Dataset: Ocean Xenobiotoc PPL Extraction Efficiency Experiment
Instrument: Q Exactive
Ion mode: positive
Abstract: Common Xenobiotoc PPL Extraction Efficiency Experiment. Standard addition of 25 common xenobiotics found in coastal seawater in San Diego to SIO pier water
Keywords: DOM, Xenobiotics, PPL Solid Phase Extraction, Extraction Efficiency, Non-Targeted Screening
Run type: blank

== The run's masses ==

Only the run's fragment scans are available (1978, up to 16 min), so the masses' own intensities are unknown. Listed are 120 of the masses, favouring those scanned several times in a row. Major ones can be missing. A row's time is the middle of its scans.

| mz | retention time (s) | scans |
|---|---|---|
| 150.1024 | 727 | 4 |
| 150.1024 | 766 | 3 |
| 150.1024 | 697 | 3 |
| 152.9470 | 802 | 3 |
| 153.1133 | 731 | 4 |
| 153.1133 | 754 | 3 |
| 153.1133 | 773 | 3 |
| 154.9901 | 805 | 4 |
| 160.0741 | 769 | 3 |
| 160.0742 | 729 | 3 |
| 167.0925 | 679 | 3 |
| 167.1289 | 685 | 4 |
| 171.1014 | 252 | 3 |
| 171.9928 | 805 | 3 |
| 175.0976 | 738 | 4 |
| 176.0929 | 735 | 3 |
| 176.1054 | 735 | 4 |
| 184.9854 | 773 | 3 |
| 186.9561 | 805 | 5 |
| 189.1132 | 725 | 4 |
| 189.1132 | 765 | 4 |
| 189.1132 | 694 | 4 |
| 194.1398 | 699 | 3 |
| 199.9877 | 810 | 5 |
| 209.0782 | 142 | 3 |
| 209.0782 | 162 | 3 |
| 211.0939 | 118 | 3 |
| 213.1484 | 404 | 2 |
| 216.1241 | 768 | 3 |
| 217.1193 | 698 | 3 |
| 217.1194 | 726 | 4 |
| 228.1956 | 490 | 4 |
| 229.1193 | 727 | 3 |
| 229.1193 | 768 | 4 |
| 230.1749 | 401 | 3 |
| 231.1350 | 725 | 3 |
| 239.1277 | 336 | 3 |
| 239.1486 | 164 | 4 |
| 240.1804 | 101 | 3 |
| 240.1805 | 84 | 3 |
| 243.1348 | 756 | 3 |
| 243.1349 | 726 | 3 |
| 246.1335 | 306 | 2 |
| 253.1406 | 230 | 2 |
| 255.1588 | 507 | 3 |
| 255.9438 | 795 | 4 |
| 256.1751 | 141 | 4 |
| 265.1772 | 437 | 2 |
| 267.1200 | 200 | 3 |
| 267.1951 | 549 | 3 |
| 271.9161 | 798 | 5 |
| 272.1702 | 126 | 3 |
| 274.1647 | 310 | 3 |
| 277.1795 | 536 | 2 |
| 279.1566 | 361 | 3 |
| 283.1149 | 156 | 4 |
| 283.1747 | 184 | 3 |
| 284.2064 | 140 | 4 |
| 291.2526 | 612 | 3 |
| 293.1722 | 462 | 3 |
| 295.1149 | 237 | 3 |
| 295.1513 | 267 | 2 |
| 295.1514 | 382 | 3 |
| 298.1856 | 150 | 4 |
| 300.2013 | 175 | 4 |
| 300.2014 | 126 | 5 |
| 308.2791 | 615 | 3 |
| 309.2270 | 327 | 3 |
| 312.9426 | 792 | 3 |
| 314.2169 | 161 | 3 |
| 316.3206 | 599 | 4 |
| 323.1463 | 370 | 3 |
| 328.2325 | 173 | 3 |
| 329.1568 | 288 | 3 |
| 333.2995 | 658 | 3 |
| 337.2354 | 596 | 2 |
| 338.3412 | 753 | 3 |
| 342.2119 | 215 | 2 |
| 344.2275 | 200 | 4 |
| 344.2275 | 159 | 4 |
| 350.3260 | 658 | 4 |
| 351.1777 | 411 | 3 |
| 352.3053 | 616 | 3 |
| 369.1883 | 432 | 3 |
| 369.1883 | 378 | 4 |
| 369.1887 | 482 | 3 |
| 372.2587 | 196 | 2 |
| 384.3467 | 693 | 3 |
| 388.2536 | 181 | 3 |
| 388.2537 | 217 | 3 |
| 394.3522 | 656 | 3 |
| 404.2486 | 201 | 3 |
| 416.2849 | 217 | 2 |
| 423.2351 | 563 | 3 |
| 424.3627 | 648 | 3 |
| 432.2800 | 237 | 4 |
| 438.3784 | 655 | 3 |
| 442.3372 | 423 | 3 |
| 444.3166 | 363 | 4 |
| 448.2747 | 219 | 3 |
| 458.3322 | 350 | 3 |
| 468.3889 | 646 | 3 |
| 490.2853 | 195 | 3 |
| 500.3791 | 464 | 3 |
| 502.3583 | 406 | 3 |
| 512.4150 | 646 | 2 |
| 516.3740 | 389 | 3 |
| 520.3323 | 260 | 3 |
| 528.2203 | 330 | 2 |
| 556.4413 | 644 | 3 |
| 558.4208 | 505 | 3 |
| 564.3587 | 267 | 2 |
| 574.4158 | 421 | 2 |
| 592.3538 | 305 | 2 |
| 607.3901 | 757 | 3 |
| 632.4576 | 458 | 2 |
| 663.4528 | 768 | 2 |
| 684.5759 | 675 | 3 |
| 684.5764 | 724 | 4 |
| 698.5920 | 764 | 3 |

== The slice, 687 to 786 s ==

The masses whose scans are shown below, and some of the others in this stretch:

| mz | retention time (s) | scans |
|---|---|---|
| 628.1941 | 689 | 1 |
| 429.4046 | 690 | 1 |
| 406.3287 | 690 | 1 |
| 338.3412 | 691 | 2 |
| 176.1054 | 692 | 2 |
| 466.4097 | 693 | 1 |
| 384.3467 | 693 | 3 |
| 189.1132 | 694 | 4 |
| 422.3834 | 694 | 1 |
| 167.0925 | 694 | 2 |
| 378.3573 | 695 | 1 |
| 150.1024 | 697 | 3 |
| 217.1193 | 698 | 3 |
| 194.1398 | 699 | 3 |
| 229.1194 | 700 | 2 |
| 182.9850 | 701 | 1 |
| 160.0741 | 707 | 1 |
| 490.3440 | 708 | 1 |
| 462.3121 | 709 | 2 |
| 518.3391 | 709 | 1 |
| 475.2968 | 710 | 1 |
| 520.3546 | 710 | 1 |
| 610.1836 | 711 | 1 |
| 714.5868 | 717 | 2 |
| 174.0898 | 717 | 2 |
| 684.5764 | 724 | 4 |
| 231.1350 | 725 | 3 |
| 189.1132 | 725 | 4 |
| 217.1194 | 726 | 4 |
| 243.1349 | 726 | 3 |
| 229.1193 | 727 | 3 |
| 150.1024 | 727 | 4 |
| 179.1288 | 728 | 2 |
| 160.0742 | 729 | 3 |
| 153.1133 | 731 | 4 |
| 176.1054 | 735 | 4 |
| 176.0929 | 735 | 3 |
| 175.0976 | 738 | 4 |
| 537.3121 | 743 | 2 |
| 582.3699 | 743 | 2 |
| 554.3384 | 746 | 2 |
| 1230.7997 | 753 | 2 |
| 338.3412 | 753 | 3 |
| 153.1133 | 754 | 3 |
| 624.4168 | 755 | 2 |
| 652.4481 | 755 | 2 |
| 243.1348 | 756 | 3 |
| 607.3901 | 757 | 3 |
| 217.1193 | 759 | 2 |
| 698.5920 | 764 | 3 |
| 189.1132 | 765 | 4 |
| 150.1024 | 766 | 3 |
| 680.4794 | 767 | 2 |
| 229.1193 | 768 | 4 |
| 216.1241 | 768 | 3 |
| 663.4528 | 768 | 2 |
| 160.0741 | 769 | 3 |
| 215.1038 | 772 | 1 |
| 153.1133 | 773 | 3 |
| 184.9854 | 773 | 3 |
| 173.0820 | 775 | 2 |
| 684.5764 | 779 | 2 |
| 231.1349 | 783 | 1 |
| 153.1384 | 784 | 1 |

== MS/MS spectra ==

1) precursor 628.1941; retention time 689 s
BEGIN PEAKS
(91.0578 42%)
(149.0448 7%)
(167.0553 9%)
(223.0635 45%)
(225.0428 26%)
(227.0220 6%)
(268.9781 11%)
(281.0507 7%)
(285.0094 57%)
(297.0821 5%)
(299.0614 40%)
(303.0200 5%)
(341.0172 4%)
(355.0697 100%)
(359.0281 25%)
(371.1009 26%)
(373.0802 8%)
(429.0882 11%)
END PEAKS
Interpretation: Likely siloxane background ion. Confidence 0.95.

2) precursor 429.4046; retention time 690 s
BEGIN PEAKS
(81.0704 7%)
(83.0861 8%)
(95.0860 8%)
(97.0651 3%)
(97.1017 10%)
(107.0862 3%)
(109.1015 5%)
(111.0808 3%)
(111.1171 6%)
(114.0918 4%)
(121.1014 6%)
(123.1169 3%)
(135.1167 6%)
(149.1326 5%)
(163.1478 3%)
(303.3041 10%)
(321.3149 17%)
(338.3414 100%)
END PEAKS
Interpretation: Tentative composition C25H53N2O3+. Confidence 0.78.
Peaks:
  338.3414 C22H44NO+
  321.3149 C22H41O+
  149.1326 C11H17+
  135.1167 C10H15+
  121.1014 C9H13+
  114.0918 C6H12NO+
  111.1171 C8H15+
  109.1015 C8H13+
  97.1017 C7H13+
  95.0860 C7H11+
  83.0861 C6H11+
  81.0704 C6H9+

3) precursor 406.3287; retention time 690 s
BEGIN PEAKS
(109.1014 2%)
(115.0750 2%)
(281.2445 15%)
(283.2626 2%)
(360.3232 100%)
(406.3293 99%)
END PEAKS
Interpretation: Tentative composition C23H45NNaO3+.

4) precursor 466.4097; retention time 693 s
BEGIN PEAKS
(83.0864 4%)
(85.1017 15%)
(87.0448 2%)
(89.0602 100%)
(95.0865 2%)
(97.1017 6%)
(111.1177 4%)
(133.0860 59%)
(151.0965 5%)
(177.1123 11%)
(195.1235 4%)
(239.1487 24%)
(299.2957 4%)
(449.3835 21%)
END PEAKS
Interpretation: [M+NH4]+ of C25H52O6; a weak lead is CCCCCCCCCCCCCCCOCCOCCOCCOCCOCCO or something close to it. Confidence 0.53.
Peaks:
  449.3835 C25H53O6+
  239.1487 C10H23O6+
  151.0965 C6H15O4+
  97.1017 C7H13+
  85.1017 C6H13+

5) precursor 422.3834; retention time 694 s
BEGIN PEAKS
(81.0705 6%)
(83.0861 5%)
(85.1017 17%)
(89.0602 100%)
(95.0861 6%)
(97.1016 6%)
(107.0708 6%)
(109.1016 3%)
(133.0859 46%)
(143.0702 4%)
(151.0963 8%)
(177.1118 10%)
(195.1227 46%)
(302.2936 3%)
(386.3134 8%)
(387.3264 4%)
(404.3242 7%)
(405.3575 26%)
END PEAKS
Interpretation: [M+NH4]+ of C23H48O5; a weak lead is 2-[2-[2-(2-pentadecoxyethoxy)ethoxy]ethoxy]ethanol, CCCCCCCCCCCCCCCOCCOCCOCCOCCO or something close to it. Confidence 0.54. Class: Organooxygen compounds.
Peaks:
  405.3575 C23H49O5+
  195.1227 C8H19O5+
  151.0963 C6H15O4+
  107.0708 C4H11O3+
  97.1016 C7H13+
  95.0861 C7H11+
  85.1017 C6H13+
  83.0861 C6H11+
  81.0705 C6H9+

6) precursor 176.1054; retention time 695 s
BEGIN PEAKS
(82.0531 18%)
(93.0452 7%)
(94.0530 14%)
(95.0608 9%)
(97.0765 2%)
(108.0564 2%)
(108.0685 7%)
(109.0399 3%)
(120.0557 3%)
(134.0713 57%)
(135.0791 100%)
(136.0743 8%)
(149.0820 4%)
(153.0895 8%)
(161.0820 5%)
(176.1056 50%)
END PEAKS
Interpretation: Low-mass fragments fit 134.0713 C7H8N3+.

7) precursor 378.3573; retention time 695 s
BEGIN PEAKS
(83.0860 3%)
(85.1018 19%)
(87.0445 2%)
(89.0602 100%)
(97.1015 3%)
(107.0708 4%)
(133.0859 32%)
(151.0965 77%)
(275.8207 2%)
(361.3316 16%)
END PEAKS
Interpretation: [M+NH4]+ of C21H44O4; a weak lead is 2-[2-(2-pentadecoxyethoxy)ethoxy]ethanol, CCCCCCCCCCCCCCCOCCOCCOCCO or something close to it. Confidence 0.66.
Peaks:
  361.3316 C21H45O4+
  151.0965 C6H15O4+
  85.1018 C6H13+

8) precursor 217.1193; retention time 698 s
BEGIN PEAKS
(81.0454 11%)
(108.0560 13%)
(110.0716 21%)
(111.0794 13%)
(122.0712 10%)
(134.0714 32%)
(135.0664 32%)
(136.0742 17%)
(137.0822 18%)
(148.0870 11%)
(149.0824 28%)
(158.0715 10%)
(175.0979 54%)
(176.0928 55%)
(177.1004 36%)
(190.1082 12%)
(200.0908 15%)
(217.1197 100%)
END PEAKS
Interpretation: Tentative composition C10H13N6+. Confidence 0.74.
Peaks:
  217.1197 C10H13N6+ precursor
  177.1004 C8H11N5+•
  176.0928 C8H10N5+
  175.0979 C9H11N4+
  158.0715 C9H8N3+
  149.0824 C7H9N4+
  148.0870 C8H10N3+
  137.0822 C6H9N4+
  136.0742 C6H8N4+•
  135.0664 C6H7N4+
  134.0714 C7H8N3+
  122.0712 C6H8N3+
  110.0716 C5H8N3+
  108.0560 C5H6N3+
  81.0454 C4H5N2+

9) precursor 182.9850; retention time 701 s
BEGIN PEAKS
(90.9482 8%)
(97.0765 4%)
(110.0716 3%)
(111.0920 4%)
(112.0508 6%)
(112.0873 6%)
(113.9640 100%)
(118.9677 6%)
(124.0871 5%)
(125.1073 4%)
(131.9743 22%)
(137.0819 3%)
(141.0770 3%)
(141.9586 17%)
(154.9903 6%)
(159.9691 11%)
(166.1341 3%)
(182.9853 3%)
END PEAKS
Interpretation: No confident match or formula.

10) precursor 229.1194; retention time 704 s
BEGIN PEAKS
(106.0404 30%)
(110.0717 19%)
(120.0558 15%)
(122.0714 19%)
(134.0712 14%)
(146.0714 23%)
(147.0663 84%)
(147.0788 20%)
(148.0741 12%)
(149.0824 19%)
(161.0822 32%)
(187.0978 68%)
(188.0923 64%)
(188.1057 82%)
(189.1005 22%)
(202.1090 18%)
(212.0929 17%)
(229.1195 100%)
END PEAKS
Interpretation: Tentative composition C11H13N6+. Confidence 0.57.
Peaks:
  229.1195 C11H13N6+ precursor
  212.0929 C11H10N5+
  202.1090 C10H12N5+
  188.1057 C10H12N4+•
  187.0978 C10H11N4+
  161.0822 C8H9N4+
  149.0824 C7H9N4+
  148.0741 C7H8N4+•
  147.0788 C8H9N3+•
  147.0663 C7H7N4+
  146.0714 C8H8N3+
  134.0712 C7H8N3+
  122.0714 C6H8N3+
  120.0558 C6H6N3+
  110.0717 C5H8N3+
  106.0404 C5H4N3+

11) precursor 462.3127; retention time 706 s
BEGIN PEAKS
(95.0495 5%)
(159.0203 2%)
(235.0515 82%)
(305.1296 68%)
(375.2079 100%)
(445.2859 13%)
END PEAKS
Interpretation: Tentative composition C27H45NO3P+. Another ion of the same compound would help confirm this.

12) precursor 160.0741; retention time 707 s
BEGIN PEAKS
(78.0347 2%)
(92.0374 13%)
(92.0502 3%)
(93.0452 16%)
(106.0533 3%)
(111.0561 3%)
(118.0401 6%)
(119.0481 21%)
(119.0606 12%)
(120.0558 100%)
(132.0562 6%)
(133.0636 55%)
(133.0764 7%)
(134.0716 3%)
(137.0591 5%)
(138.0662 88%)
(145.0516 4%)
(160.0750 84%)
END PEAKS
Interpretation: Mass differences fit HCN to 133.0636. Low-mass fragments fit 132.0562 C7H6N3+, 120.0558 C6H6N3+, 119.0606 C7H7N2+, 118.0401 C6H4N3+, 93.0452 C5H5N2+.

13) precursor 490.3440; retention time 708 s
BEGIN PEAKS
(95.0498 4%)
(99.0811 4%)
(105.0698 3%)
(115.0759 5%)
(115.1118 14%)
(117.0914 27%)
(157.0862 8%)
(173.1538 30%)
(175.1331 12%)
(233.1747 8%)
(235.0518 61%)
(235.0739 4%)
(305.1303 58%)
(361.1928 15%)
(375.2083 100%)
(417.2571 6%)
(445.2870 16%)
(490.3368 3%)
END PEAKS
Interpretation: Mass differences fit C2H7N to 445.2870. Low-mass fragments fit 173.1538 C10H21O2+, 157.0862 C8H13O3+, 117.0914 C6H13O2+, 115.1118 C7H15O+, 115.0759 C6H11O2+. Formula candidates: C29H49NO3P+ 0.17.

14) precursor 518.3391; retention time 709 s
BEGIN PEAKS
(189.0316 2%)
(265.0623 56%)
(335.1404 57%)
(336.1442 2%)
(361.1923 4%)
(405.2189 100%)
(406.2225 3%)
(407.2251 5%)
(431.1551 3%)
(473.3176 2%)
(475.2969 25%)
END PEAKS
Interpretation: Formula candidates: C30H49NO4P+ 0.27.

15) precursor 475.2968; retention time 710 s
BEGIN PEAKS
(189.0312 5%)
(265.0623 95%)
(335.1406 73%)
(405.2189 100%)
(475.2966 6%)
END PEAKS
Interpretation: Tentative composition C28H44O4P+. Confidence 0.85.
Peaks:
  475.2966 C28H44O4P+ precursor
  405.2189 C23H34O4P+
  335.1406 C18H24O4P+
  265.0623 C13H14O4P+
  189.0312 C7H10O4P+

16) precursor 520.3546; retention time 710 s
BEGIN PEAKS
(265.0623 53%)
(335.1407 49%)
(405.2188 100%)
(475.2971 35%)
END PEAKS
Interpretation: Formula candidates: C30H51NO4P+ 0.83. If right, neutral C30H50NO4P, [M+H]+. If C30H51NO4P+: fragment formulas: 475.2971 C28H44O4P+, 405.2188 C23H34O4P+, 335.1407 C18H24O4P+, 265.0623 C13H14O4P+.

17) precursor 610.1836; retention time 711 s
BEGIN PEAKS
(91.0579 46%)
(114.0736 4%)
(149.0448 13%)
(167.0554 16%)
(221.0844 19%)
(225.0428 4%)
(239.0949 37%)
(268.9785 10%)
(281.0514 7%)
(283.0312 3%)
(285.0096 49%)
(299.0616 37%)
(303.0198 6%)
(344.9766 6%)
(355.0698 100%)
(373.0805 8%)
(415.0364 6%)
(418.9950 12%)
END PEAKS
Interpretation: Likely siloxane background ion. Confidence 0.95.

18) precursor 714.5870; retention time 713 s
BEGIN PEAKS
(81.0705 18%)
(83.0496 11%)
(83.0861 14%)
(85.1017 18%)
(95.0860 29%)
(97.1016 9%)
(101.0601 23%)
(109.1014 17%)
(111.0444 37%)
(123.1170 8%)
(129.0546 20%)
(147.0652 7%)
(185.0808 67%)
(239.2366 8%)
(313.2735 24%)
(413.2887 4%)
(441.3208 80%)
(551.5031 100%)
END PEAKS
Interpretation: Tentative composition C41H80NO8+.
Peaks:
  551.5031 C35H67O4+
  441.3208 C25H45O6+
  313.2735 C19H37O3+
  239.2366 C16H31O+
  185.0808 C9H13O4+
  147.0652 C6H11O4+
  129.0546 C6H9O3+
  123.1170 C9H15+
  111.0444 C6H7O2+
  109.1014 C8H13+
  101.0601 C5H9O2+
  97.1016 C7H13+
  95.0860 C7H11+
  85.1017 C6H13+
  83.0861 C6H11+
  83.0496 C5H7O+
  81.0705 C6H9+

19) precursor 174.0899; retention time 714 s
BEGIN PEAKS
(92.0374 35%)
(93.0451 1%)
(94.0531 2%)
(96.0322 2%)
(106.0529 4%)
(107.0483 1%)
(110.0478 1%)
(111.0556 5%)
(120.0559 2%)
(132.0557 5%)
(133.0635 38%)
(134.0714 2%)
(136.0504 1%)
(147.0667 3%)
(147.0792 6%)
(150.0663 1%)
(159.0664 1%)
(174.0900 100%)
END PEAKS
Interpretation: Mass differences fit HCN to 147.0792. Low-mass fragments fit 147.0667 C7H7N4+, 134.0714 C7H8N3+, 132.0557 C7H6N3+.

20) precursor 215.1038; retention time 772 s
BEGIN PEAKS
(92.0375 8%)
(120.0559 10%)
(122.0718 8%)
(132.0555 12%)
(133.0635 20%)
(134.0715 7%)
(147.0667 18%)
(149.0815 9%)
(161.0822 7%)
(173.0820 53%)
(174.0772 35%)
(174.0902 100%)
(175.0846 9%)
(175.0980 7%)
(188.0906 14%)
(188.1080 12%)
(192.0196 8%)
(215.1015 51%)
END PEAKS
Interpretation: Low-mass fragments fit 147.0667 C7H7N4+, 134.0715 C7H8N3+, 132.0555 C7H6N3+, 122.0718 C6H8N3+, 120.0559 C6H6N3+.

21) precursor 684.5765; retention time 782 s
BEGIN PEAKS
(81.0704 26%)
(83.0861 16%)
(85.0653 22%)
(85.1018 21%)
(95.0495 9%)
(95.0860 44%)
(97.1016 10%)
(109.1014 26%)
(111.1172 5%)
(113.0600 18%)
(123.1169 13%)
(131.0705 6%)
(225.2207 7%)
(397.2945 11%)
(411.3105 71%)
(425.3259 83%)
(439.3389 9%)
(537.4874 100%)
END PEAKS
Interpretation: Tentative composition C40H78NO7+.
Peaks:
  537.4874 C34H65O4+
  425.3259 C25H45O5+
  411.3105 C24H43O5+
  397.2945 C23H41O5+
  131.0705 C6H11O3+
  123.1169 C9H15+
  113.0600 C6H9O2+
  111.1172 C8H15+
  109.1014 C8H13+
  97.1016 C7H13+
  95.0860 C7H11+
  95.0495 C6H7O+
  85.1018 C6H13+
  85.0653 C5H9O+
  83.0861 C6H11+
  81.0704 C6H9+

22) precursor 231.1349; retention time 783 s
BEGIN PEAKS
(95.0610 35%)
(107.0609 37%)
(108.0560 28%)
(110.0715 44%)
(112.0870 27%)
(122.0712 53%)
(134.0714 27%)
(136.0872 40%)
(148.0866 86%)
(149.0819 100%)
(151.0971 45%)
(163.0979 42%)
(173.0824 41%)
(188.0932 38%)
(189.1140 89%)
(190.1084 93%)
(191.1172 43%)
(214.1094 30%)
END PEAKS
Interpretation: Mass differences fit NH3 to 214.1094. Low-mass fragments fit 173.0824 C9H9N4+, 163.0979 C8H11N4+, 151.0971 C6H15O4+, 136.0872 C7H10N3+, 134.0714 C7H8N3+, 122.0712 C6H8N3+, 110.0715 C5H8N3+, 108.0560 C5H6N3+, 95.0610 C5H7N2+. Commonly read as 110.0715 (histidine immonium), though other structures fit.

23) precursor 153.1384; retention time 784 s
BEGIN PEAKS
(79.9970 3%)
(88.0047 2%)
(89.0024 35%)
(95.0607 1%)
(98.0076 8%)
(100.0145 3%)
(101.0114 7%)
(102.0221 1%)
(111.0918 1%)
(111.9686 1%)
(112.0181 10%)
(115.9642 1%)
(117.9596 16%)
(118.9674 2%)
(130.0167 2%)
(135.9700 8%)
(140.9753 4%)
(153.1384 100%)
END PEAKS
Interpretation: Tentative composition C9H17N2+. The call may need more than this one scan.

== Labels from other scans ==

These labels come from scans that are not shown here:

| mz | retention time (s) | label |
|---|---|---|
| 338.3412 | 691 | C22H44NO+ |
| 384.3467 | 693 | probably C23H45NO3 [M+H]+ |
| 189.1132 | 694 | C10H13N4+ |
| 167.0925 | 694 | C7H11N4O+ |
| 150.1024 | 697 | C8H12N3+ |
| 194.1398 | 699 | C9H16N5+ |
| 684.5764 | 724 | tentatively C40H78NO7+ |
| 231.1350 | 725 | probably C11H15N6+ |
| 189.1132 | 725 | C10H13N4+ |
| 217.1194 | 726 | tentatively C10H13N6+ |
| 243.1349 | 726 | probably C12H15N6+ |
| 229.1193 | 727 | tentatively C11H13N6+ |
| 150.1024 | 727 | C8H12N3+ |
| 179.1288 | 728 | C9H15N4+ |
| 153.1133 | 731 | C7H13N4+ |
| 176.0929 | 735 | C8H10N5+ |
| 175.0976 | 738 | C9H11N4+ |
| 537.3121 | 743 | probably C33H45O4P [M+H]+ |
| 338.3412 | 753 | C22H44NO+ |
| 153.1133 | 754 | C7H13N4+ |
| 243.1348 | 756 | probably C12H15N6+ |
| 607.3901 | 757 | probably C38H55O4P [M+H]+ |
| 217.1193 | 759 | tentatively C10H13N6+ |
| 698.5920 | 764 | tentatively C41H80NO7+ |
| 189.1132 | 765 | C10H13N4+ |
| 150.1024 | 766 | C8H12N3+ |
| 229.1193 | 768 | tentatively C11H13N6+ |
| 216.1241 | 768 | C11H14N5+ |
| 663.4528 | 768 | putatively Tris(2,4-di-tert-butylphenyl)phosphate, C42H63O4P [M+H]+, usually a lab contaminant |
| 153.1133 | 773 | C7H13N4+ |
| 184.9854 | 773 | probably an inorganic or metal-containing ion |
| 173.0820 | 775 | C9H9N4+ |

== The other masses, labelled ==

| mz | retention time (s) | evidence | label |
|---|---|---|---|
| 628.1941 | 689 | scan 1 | probably a siloxane background ion |
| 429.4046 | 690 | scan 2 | tentatively C25H53N2O3+ |
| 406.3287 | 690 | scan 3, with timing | probably [M+Na]+ of the molecule that gives 384.3467 (C23H45NO3) |
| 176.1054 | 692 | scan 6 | unlabelled |
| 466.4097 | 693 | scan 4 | tentatively CCCCCCCCCCCCCCCOCCOCCOCCOCCOCCO or an isomer, C25H52O6 [M+NH4]+, usually a lab contaminant |
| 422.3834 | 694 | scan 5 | tentatively 2-[2-[2-(2-pentadecoxyethoxy)ethoxy]ethoxy]ethanol or an isomer, C23H48O5 [M+NH4]+, usually a lab contaminant |
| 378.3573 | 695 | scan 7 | tentatively 2-[2-(2-pentadecoxyethoxy)ethoxy]ethanol or an isomer, C21H44O4 [M+NH4]+, usually a lab contaminant |
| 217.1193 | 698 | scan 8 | tentatively C10H13N6+ |
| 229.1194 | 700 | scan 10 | tentatively C11H13N6+ |
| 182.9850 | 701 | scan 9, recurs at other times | unlabelled (perhaps background, or a peak's tail) |
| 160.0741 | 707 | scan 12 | unlabelled |
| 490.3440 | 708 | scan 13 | unlabelled |
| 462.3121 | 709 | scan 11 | tentatively C27H45NO3P+ |
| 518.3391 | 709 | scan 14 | unlabelled |
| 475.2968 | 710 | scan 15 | tentatively C28H44O4P+ |
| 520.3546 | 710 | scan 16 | unlabelled |
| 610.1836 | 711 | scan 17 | probably a siloxane background ion |
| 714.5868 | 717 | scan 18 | tentatively C41H80NO8+ |
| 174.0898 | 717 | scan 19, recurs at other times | unlabelled (perhaps background, or a peak's tail) |
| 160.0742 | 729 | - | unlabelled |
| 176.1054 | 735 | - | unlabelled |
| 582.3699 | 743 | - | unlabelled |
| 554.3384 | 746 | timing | probably [M+NH4]+ of the molecule that gives 537.3121 (C33H45O4P) |
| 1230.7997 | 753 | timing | probably [2M+NH4]+ of the molecule that gives 607.3901 (C38H55O4P) |
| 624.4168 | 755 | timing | probably [M+NH4]+ of the molecule that gives 607.3901 (C38H55O4P) |
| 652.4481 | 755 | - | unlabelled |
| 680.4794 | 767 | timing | probably [M+NH4]+ of the molecule that gives 663.4528 (putatively Tris(2,4-di-tert-butylphenyl)phosphate), usually a lab contaminant |
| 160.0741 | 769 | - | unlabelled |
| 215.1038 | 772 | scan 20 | unlabelled |
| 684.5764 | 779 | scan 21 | tentatively C40H78NO7+ |
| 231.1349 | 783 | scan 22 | unlabelled |
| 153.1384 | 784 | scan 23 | tentatively C9H17N2+ |

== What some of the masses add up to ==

- At 693 s, 2 masses probably come from one molecule, C23H45NO3: 384.3467 [M+H]+ and 406.3287 [M+Na]+.
- At 743 s, 2 masses probably come from one molecule, C33H45O4P: 537.3121 [M+H]+ and 554.3384 [M+NH4]+.
- At 757 s, 3 masses probably come from one molecule, C38H55O4P: 607.3901 [M+H]+, 624.4168 [M+NH4]+ and 1230.7997 [2M+NH4]+.
- At 768 s, 2 masses probably come from one molecule, putatively Tris(2,4-di-tert-butylphenyl)phosphate (C42H63O4P), usually a lab contaminant: 663.4528 [M+H]+ and 680.4794 [M+NH4]+.